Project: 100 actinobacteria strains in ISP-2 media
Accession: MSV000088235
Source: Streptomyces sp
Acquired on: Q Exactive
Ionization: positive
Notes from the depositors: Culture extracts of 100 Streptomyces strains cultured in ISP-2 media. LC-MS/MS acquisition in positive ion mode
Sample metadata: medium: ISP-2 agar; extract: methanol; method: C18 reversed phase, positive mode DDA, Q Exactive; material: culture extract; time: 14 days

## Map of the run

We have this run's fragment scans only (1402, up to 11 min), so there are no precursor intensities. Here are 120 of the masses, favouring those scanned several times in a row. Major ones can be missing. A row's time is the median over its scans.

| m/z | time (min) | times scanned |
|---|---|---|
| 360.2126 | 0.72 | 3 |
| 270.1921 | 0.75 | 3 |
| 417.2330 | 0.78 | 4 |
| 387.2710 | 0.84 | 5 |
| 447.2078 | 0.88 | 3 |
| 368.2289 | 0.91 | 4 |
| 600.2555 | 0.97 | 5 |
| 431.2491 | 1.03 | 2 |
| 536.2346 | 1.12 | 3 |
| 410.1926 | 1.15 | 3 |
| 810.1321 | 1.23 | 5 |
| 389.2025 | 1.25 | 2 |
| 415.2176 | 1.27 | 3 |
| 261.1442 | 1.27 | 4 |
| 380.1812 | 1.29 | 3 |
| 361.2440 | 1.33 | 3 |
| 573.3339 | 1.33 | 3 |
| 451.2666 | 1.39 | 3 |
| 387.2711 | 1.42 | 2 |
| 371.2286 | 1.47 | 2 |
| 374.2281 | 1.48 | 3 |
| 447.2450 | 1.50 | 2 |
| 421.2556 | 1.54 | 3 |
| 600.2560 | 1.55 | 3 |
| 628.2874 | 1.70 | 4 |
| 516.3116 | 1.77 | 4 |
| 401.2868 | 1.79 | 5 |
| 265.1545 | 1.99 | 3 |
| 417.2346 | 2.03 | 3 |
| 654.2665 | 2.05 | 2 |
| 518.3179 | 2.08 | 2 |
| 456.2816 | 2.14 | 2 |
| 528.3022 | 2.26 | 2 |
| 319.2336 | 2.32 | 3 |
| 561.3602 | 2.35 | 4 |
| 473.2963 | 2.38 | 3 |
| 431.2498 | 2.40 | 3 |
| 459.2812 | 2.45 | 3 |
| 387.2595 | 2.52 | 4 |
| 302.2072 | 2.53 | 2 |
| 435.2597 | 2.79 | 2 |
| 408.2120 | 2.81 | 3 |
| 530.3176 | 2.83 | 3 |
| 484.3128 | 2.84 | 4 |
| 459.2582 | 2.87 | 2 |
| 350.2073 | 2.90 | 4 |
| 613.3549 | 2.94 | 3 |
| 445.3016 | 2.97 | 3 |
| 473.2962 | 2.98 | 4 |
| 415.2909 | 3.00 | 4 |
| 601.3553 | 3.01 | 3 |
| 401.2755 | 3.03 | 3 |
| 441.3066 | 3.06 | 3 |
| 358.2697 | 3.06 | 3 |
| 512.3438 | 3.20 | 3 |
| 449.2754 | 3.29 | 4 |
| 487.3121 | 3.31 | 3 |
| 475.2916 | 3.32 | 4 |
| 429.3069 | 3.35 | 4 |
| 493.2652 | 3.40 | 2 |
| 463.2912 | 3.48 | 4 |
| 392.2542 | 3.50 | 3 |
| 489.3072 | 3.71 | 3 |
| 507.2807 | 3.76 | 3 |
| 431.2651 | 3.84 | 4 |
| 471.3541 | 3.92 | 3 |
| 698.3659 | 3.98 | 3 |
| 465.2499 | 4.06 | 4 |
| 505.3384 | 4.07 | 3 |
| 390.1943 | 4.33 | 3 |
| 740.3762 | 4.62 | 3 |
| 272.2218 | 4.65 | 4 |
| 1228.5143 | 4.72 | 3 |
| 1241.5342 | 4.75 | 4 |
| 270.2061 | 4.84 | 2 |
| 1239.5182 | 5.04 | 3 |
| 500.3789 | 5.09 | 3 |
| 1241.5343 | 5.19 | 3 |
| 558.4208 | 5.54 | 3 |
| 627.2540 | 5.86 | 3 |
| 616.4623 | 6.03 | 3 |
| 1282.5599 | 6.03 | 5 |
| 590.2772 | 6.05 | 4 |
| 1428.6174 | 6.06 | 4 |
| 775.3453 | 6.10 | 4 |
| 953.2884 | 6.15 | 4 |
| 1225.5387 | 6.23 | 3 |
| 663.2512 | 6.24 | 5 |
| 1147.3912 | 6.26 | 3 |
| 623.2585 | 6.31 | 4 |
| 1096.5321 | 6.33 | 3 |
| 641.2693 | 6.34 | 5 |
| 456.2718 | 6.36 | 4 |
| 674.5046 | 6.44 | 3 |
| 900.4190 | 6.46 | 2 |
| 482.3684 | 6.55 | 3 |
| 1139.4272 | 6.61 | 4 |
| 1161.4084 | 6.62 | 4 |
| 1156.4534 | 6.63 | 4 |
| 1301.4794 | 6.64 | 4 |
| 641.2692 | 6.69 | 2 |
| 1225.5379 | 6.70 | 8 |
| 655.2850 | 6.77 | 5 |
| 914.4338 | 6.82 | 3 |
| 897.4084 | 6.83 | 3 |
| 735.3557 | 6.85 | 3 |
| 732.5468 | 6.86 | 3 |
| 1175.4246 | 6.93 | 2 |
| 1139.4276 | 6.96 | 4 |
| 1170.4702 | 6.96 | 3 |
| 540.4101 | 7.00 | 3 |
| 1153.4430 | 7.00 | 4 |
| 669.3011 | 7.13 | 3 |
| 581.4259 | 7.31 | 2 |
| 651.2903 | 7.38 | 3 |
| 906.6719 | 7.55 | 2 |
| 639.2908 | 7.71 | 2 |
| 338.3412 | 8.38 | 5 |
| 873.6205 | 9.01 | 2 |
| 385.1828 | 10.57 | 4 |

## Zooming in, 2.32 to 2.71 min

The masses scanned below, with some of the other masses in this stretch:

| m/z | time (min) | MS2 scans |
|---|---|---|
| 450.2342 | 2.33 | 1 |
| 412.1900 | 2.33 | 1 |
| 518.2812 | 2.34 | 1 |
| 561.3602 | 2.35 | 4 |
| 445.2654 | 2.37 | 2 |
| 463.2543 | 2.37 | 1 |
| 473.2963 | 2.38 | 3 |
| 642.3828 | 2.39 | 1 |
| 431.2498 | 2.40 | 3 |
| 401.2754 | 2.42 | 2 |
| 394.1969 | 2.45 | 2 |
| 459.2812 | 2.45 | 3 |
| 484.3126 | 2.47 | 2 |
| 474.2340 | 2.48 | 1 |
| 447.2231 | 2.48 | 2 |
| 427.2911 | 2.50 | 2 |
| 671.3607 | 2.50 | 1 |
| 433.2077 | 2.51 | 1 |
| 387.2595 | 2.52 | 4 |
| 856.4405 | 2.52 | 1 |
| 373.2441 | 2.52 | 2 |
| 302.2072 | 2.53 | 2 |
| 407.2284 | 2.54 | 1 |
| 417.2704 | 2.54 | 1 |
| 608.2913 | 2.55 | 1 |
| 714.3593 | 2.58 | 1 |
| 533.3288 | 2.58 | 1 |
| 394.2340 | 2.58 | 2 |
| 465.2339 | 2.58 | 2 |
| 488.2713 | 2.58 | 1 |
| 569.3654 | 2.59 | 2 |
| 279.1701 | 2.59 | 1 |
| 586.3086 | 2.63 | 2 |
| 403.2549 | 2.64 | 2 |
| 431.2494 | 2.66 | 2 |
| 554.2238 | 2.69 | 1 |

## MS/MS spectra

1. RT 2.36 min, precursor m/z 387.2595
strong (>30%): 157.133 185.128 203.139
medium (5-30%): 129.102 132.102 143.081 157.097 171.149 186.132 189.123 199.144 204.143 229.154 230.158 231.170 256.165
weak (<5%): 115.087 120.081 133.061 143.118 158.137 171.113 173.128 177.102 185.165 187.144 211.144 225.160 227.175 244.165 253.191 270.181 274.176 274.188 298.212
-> C18H35N4O5+; most likely C18H34N4O5 as [M+H]+. No structure assigned. (p = 0.97).
Peak assignments: 120.081 = C8H10N+; 129.102 = C6H13N2O+; 132.102 = C6H14NO2+; 143.081 = C6H11N2O2+; 157.097 = C7H13N2O2+; 157.133 = C8H17N2O+; 171.149 = C9H19N2O+; 177.102 = C10H13N2O+; 185.128 = C9H17N2O2+; 189.123 = C8H17N2O3+; 199.144 = C10H19N2O2+; 203.139 = C9H19N2O3+; 229.154 = C11H21N2O3+; 231.170 = C11H23N2O3+; 253.191 = C14H25N2O2+; 256.165 = C12H22N3O3+; 270.181 = C13H24N3O3+; 274.176 = C12H24N3O4+; 298.212 = C15H28N3O3+ loss of C3H7NO2

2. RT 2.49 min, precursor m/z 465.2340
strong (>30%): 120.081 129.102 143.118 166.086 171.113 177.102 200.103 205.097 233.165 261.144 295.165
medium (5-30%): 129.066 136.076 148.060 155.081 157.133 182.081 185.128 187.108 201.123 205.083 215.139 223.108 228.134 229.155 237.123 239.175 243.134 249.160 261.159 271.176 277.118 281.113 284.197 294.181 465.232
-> C22H33N4O7+; most likely C22H32N4O7 as [M+H]+. No structure assigned. (p = 0.77).
Peak assignments: 120.081 = C8H10N+; 129.066 = C5H9N2O2+; 129.102 = C6H13N2O+; 136.076 = C8H10NO+; 143.118 = C7H15N2O+; 148.060 = C5H10NO4+; 155.081 = C7H11N2O2+; 157.133 = C8H17N2O+; 166.086 = C9H12NO2+; 171.113 = C8H15N2O2+; 177.102 = C10H13N2O+; 182.081 = C9H12NO3+; 185.128 = C9H17N2O2+; 187.108 = C8H15N2O3+; 200.103 = C8H14N3O3+; 201.123 = C9H17N2O3+; 205.083 = C7H13N2O5+; 205.097 = C11H13N2O2+; 215.139 = C10H19N2O3+; 223.108 = C11H15N2O3+; 228.134 = C10H18N3O3+; 229.155 = C11H21N2O3+; 233.165 = C14H21N2O+; 237.123 = C12H17N2O3+; 239.175 = C13H23N2O2+; 243.134 = C11H19N2O4+; 249.160 = C14H21N2O2+; 261.144 = C11H21N2O5+; 261.159 = C15H21N2O2+; 271.176 = C12H23N4O3+; 277.118 = C14H17N2O4+; 281.113 = C13H17N2O5+; 284.197 = C14H26N3O3+; 294.181 = C15H24N3O3+; 295.165 = C15H23N2O4+; 465.232 = precursor

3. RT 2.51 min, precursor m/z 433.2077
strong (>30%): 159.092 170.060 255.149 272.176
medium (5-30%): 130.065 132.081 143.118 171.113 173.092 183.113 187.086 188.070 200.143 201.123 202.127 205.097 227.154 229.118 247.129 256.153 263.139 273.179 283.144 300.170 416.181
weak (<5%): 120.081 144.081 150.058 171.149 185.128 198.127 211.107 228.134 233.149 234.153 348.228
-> [M+H]+ of C21H28N4O6; a weak lead is CCC(C)C(NC(=O)C(N)Cc1c[nH]c2ccccc12)C(=O)NC(CC(=O)O)C(=O)O or something close to it. (p = 0.51). Likely class: Polypeptides.
Peak assignments: 130.065 = C9H8N+; 132.081 = C9H10N+; 143.118 = C7H15N2O+; 159.092 = C10H11N2+; 170.060 = C11H8NO+; 171.113 = C8H15N2O2+; 173.092 = C7H13N2O3+; 183.113 = C9H15N2O2+; 185.128 = C9H17N2O2+; 187.086 = C11H11N2O+; 188.070 = C11H10NO2+; 200.143 = C14H18N+; 201.123 = C9H17N2O3+; 205.097 = C11H13N2O2+; 211.107 = C10H15N2O3+; 227.154 = C15H19N2+; 229.118 = C10H17N2O4+; 247.129 = C10H19N2O5+; 255.149 = C16H19N2O+; 263.139 = C14H19N2O3+; 272.176 = C16H22N3O+; 283.144 = C17H19N2O2+; 300.170 = C17H22N3O2+; 416.181 = C21H26N3O6+ loss of NH3

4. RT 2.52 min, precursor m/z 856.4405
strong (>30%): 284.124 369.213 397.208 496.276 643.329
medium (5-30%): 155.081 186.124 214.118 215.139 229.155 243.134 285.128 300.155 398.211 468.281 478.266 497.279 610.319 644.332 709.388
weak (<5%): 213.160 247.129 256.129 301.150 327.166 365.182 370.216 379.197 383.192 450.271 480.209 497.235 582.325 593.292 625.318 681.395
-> C37H62N9O14+; most likely C37H61N9O14 as [M+H]+. No structure assigned. (p = 0.83). Likely class: Carboxylic acids and derivatives.
Ranked candidates for C37H61N9O14 [M+H]+: CCC(C)C(NC(=O)C(CCC(=O)O)NC(=O)CNC(=O)C1CCCN1C(=O)C(NC(=O)C(N)CC(N)=O)C(C)C)C(=O)NC(C(=O)NC(CCC(=O)O)C(=O)O)C(C)C (in silico), p=7%; CC(C)CC(NC(=O)C(CCC(=O)O)NC(=O)CNC(=O)C1CCCN1C(=O)C(NC(=O)C(N)CC(N)=O)C(C)C)C(=O)NC(C(=O)NC(CCC(=O)O)C(=O)O)C(C)C (in silico), p=4%; not listed, p=89%
Peak assignments: 155.081 = C7H11N2O2+; 186.124 = C8H16N3O2+; 213.160 = C11H21N2O2+; 214.118 = C9H16N3O3+; 215.139 = C10H19N2O3+; 229.155 = C11H21N2O3+; 243.134 = C11H19N2O4+; 247.129 = C10H19N2O5+; 256.129 = C11H18N3O4+

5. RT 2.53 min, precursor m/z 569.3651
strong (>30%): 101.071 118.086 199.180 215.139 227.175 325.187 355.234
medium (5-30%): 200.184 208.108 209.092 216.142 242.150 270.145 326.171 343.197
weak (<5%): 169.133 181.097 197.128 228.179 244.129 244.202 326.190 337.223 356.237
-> C27H49N6O7+; most likely C27H48N6O7 as [M+H]+. No structure assigned. (p = 1.00). Likely class: Polypeptides.
Peak assignments: 101.071 = C4H9N2O+; 118.086 = C5H12NO2+; 181.097 = C9H13N2O2+; 199.180 = C11H23N2O+; 208.108 = C10H14N3O2+; 209.092 = C10H13N2O3+; 215.139 = C10H19N2O3+; 227.175 = C12H23N2O2+; 242.150 = C11H20N3O3+; 270.145 = C12H20N3O4+; 325.187 = C15H25N4O4+; 326.171 = C15H24N3O5+; 343.197 = C15H27N4O5+; 355.234 = C17H31N4O4+

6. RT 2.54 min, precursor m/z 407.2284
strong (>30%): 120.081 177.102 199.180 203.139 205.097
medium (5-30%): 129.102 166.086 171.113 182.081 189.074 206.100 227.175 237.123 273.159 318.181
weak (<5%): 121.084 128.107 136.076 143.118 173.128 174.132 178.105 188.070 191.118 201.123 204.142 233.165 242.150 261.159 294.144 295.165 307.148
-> C20H31N4O5+; most likely C20H30N4O5 as [M+H]+. No structure assigned. (p = 0.94). Likely class: Polypeptides.
Peak assignments: 120.081 = C8H10N+; 129.102 = C6H13N2O+; 166.086 = C9H12NO2+; 171.113 = C8H15N2O2+; 173.128 = C8H17N2O2+; 177.102 = C10H13N2O+; 182.081 = C9H12NO3+; 188.070 = C11H10NO2+; 199.180 = C11H23N2O+; 203.139 = C9H19N2O3+; 205.097 = C11H13N2O2+; 227.175 = C12H23N2O2+; 237.123 = C12H17N2O3+; 273.159 = C16H21N2O2+; 318.181 = C17H24N3O3+ loss of C3H7NO2

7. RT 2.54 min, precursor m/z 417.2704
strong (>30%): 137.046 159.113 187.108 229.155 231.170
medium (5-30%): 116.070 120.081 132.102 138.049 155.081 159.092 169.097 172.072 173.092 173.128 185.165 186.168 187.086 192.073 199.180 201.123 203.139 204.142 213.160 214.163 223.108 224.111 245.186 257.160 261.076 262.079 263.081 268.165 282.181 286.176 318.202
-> Ion formula probably C19H37N4O6+. (p = 0.68).
Peak assignments: 116.070 = C5H10NO2+; 120.081 = C8H10N+; 132.102 = C6H14NO2+; 137.046 = C5H5N4O+; 155.081 = C7H11N2O2+; 159.092 = C10H11N2+; 159.113 = C7H15N2O2+; 169.097 = C8H13N2O2+; 172.072 = C6H10N3O3+; 173.092 = C7H13N2O3+; 173.128 = C8H17N2O2+; 185.165 = C10H21N2O+; 187.086 = C11H11N2O+; 187.108 = C8H15N2O3+; 199.180 = C11H23N2O+; 201.123 = C9H17N2O3+; 203.139 = C9H19N2O3+; 213.160 = C11H21N2O2+; 223.108 = C11H15N2O3+; 229.155 = C11H21N2O3+; 231.170 = C11H23N2O3+; 245.186 = C12H25N2O3+; 257.160 = C11H21N4O3+; 268.165 = C13H22N3O3+; 282.181 = C14H24N3O3+; 286.176 = C13H24N3O4+; 318.202 = C14H28N3O5+ loss of C5H9NO

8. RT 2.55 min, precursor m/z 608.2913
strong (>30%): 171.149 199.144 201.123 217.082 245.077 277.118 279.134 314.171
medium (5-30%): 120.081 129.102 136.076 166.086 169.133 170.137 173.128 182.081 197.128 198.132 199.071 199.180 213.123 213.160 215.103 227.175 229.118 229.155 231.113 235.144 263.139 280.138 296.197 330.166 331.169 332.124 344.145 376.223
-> C26H43N5NaO10+; most likely C26H43N5O10 as [M+Na]+. No structure assigned. (p = 0.84). Likely class: Polypeptides. This ion alone may not settle the call.
Peak assignments: 120.081 = C8H10N+; 129.102 = C6H13N2O+; 136.076 = C8H10NO+; 166.086 = C9H12NO2+; 169.133 = C9H17N2O+; 171.149 = C9H19N2O+; 173.128 = C8H17N2O2+; 182.081 = C9H12NO3+; 197.128 = C10H17N2O2+; 199.071 = C8H11N2O4+; 199.144 = C10H19N2O2+; 199.180 = C11H23N2O+; 201.123 = C9H17N2O3+; 213.123 = C10H17N2O3+; 213.160 = C11H21N2O2+; 215.103 = C9H15N2O4+; 217.082 = C8H13N2O5+; 227.175 = C12H23N2O2+; 229.118 = C10H17N2O4+; 229.155 = C11H21N2O3+; 231.113 = C13H15N2O2+; 235.144 = C13H19N2O2+; 245.077 = C9H13N2O6+; 263.139 = C14H19N2O3+; 277.118 = C14H17N2O4+; 279.134 = C14H19N2O4+; 296.197 = C15H26N3O3+; 314.171 = C14H24N3O5+; 344.145 = C14H22N3O7+

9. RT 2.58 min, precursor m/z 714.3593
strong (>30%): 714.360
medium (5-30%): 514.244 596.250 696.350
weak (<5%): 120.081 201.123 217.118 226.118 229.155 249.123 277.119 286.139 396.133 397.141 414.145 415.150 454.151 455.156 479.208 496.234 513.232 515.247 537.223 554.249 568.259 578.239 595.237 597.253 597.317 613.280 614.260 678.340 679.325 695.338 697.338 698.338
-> Ion formula probably C33H53N7NaO7S+. (p = 0.51).
Peak assignments: 120.081 = C8H10N+; 201.123 = C9H17N2O3+; 226.118 = C10H16N3O3+; 229.155 = C11H21N2O3+; 249.123 = C13H17N2O3+; 596.250 = C28H39N5NaO6S+; 614.260 = C28H41N5NaO7S+; 696.350 = C33H51N7NaO6S+ loss of H2O; 697.338 = C33H50N6NaO7S+ loss of NH3; 714.360 = precursor

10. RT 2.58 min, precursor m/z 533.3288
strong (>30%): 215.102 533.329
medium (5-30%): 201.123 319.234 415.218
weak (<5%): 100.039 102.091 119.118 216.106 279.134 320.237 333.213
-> C23H45N6O8+; most likely C23H44N6O8 as [M+H]+. No structure assigned. (p = 1.00). Likely class: Fatty Acyls.
Peak assignments: 201.123 = C9H17N2O3+; 215.102 = C9H15N2O4+; 319.234 = C14H31N4O4+; 333.213 = C14H29N4O5+; 415.218 = C18H31N4O7+; 533.329 = precursor

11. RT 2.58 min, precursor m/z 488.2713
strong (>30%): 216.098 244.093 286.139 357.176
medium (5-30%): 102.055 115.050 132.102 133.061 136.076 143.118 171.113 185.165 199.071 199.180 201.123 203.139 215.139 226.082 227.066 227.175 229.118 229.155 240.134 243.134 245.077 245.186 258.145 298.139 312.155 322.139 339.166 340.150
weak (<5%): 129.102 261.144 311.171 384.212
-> Ion formula probably C21H38N5O8+. (p = 0.85).
Peak assignments: 102.055 = C4H8NO2+; 115.050 = C4H7N2O2+; 129.102 = C6H13N2O+; 132.102 = C6H14NO2+; 133.061 = C4H9N2O3+; 136.076 = C8H10NO+; 143.118 = C7H15N2O+; 171.113 = C8H15N2O2+; 185.165 = C10H21N2O+; 199.071 = C8H11N2O4+; 199.180 = C11H23N2O+; 201.123 = C9H17N2O3+; 203.139 = C9H19N2O3+; 215.139 = C10H19N2O3+; 216.098 = C8H14N3O4+; 226.082 = C9H12N3O4+; 227.066 = C9H11N2O5+; 227.175 = C12H23N2O2+; 229.118 = C10H17N2O4+; 229.155 = C11H21N2O3+; 240.134 = C11H18N3O3+; 243.134 = C11H19N2O4+; 244.093 = C9H14N3O5+; 245.077 = C9H13N2O6+; 245.186 = C12H25N2O3+; 258.145 = C11H20N3O4+; 261.144 = C11H21N2O5+; 286.139 = C12H20N3O5+; 298.139 = C13H20N3O5+; 312.155 = C14H22N3O5+; 339.166 = C15H23N4O5+; 340.150 = C15H22N3O6+; 357.176 = C15H25N4O6+; 384.212 = C18H30N3O6+

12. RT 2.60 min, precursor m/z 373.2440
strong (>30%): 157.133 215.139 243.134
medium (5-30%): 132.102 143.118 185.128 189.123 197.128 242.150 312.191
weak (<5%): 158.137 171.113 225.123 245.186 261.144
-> C17H33N4O5+; most likely C17H32N4O5 as [M+H]+. No structure assigned. (p = 0.97). Likely class: Polypeptides.
Peak assignments: 132.102 = C6H14NO2+; 143.118 = C7H15N2O+; 157.133 = C8H17N2O+; 185.128 = C9H17N2O2+; 189.123 = C8H17N2O3+; 197.128 = C10H17N2O2+; 215.139 = C10H19N2O3+; 242.150 = C11H20N3O3+; 243.134 = C11H19N2O4+; 312.191 = C15H26N3O4+ loss of C2H7NO

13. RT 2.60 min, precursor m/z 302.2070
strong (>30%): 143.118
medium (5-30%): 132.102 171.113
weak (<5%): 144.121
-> C14H28N3O4+; most likely C14H27N3O4 as [M+H]+. No structure assigned. (p = 0.99).
Ranked candidates for C14H27N3O4 [M+H]+: Gly-Leu-Leu, CC(C)CC(NC(=O)C(CC(C)C)NC(=O)CN)C(=O)O, p=7%; Gly-Leu-Ile, CCC(C)C(NC(=O)C(CC(C)C)NC(=O)CN)C(=O)O, p=6%; CC(C)CC(N)C(=O)NCC(=O)NC(CC(C)C)C(=O)O, p=5%; not listed, p=82%
Peak assignments: 132.102 = C6H14NO2+; 143.118 = C7H15N2O+; 171.113 = C8H15N2O2+

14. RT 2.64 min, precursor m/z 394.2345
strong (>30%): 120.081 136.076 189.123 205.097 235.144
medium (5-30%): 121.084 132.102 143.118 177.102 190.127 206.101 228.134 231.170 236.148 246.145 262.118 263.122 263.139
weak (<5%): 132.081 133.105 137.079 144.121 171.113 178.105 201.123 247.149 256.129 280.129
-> C20H32N3O5+; most likely C20H31N3O5 as [M+H]+. No structure assigned. A better scan would help confirm this. (p = 0.90).
Peak assignments: 120.081 = C8H10N+; 132.102 = C6H14NO2+; 136.076 = C8H10NO+; 143.118 = C7H15N2O+; 177.102 = C10H13N2O+; 189.123 = C8H17N2O3+; 205.097 = C11H13N2O2+; 228.134 = C10H18N3O3+; 231.170 = C11H23N2O3+; 235.144 = C13H19N2O2+; 246.145 = C10H20N3O4+; 262.118 = C13H16N3O3+; 263.139 = C14H19N2O3+

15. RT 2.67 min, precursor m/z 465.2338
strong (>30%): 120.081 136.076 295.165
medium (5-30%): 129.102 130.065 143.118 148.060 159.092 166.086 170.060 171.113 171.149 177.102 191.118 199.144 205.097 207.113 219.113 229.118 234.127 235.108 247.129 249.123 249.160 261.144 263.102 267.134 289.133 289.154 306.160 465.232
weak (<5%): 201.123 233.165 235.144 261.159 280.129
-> Ion formula probably C22H33N4O7+. (p = 0.59).
Peak assignments: 120.081 = C8H10N+; 129.102 = C6H13N2O+; 130.065 = C9H8N+; 136.076 = C8H10NO+; 143.118 = C7H15N2O+; 148.060 = C5H10NO4+; 159.092 = C10H11N2+; 166.086 = C9H12NO2+; 170.060 = C11H8NO+; 171.113 = C8H15N2O2+; 171.149 = C9H19N2O+; 177.102 = C10H13N2O+; 191.118 = C11H15N2O+; 199.144 = C10H19N2O2+; 201.123 = C9H17N2O3+; 205.097 = C11H13N2O2+; 207.113 = C11H15N2O2+; 219.113 = C12H15N2O2+; 229.118 = C10H17N2O4+; 233.165 = C14H21N2O+; 234.127 = C17H16N+; 235.108 = C12H15N2O3+; 235.144 = C13H19N2O2+; 247.129 = C10H19N2O5+; 249.123 = C13H17N2O3+; 249.160 = C14H21N2O2+; 261.144 = C11H21N2O5+; 261.159 = C15H21N2O2+; 263.102 = C13H15N2O4+; 267.134 = C13H19N2O4+; 280.129 = C13H18N3O4+; 289.133 = C19H17N2O+; 289.154 = C16H21N2O3+; 295.165 = C15H23N2O4+; 306.160 = C19H20N3O+; 465.232 = precursor

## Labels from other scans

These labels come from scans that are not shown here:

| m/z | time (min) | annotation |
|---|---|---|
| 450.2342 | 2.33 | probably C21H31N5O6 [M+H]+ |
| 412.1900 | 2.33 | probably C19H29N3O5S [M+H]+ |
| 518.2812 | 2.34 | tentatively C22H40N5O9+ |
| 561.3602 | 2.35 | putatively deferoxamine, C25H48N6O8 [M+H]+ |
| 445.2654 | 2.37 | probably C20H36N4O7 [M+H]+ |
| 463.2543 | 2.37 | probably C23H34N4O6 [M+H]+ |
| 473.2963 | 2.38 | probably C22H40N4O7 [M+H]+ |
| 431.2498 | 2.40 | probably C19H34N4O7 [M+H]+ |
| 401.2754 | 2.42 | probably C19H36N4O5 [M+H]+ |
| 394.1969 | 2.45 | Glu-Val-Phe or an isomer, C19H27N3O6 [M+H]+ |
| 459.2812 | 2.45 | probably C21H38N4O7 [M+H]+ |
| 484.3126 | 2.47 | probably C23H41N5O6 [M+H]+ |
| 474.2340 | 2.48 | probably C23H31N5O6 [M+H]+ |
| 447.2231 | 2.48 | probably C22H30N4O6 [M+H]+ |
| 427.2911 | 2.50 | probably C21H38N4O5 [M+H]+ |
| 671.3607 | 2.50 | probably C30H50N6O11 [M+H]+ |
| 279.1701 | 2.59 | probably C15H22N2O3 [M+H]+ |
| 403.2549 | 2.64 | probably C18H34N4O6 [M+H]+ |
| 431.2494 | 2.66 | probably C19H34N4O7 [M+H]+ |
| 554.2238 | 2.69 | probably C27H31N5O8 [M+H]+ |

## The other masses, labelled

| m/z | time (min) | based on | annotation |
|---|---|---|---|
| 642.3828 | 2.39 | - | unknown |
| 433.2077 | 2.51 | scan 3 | tentatively CCC(C)C(NC(=O)C(N)Cc1c[nH]c2ccccc12)C(=O)NC(CC(=O)O)C(=O)O or an isomer, C21H28N4O6 [M+H]+ |
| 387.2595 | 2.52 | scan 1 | probably C18H34N4O5 [M+H]+ |
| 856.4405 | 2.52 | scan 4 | probably C37H61N9O14 [M+H]+ |
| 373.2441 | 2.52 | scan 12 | probably C17H32N4O5 [M+H]+ |
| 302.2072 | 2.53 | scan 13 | probably C14H27N3O4 [M+H]+ |
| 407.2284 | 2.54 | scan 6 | probably C20H30N4O5 [M+H]+ |
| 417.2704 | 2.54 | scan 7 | tentatively C19H37N4O6+ |
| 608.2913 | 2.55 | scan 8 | probably C26H43N5O10 [M+Na]+ |
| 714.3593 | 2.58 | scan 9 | tentatively C33H53N7NaO7S+ |
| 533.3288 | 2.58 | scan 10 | probably C23H44N6O8 [M+H]+ |
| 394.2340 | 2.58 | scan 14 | probably C20H31N3O5 [M+H]+ |
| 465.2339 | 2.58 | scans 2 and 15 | probably C22H32N4O7 [M+H]+ |
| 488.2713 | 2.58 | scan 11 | tentatively C21H38N5O8+ |
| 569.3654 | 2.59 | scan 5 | probably C27H48N6O7 [M+H]+ |
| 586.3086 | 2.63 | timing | probably [M+H]+ of the molecule that gives 608.2913 (C26H43N5O10) |

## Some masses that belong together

- At 2.55 min, 2 masses probably come from one molecule, C26H43N5O10: 608.2913 [M+Na]+ and 586.3086 [M+H]+.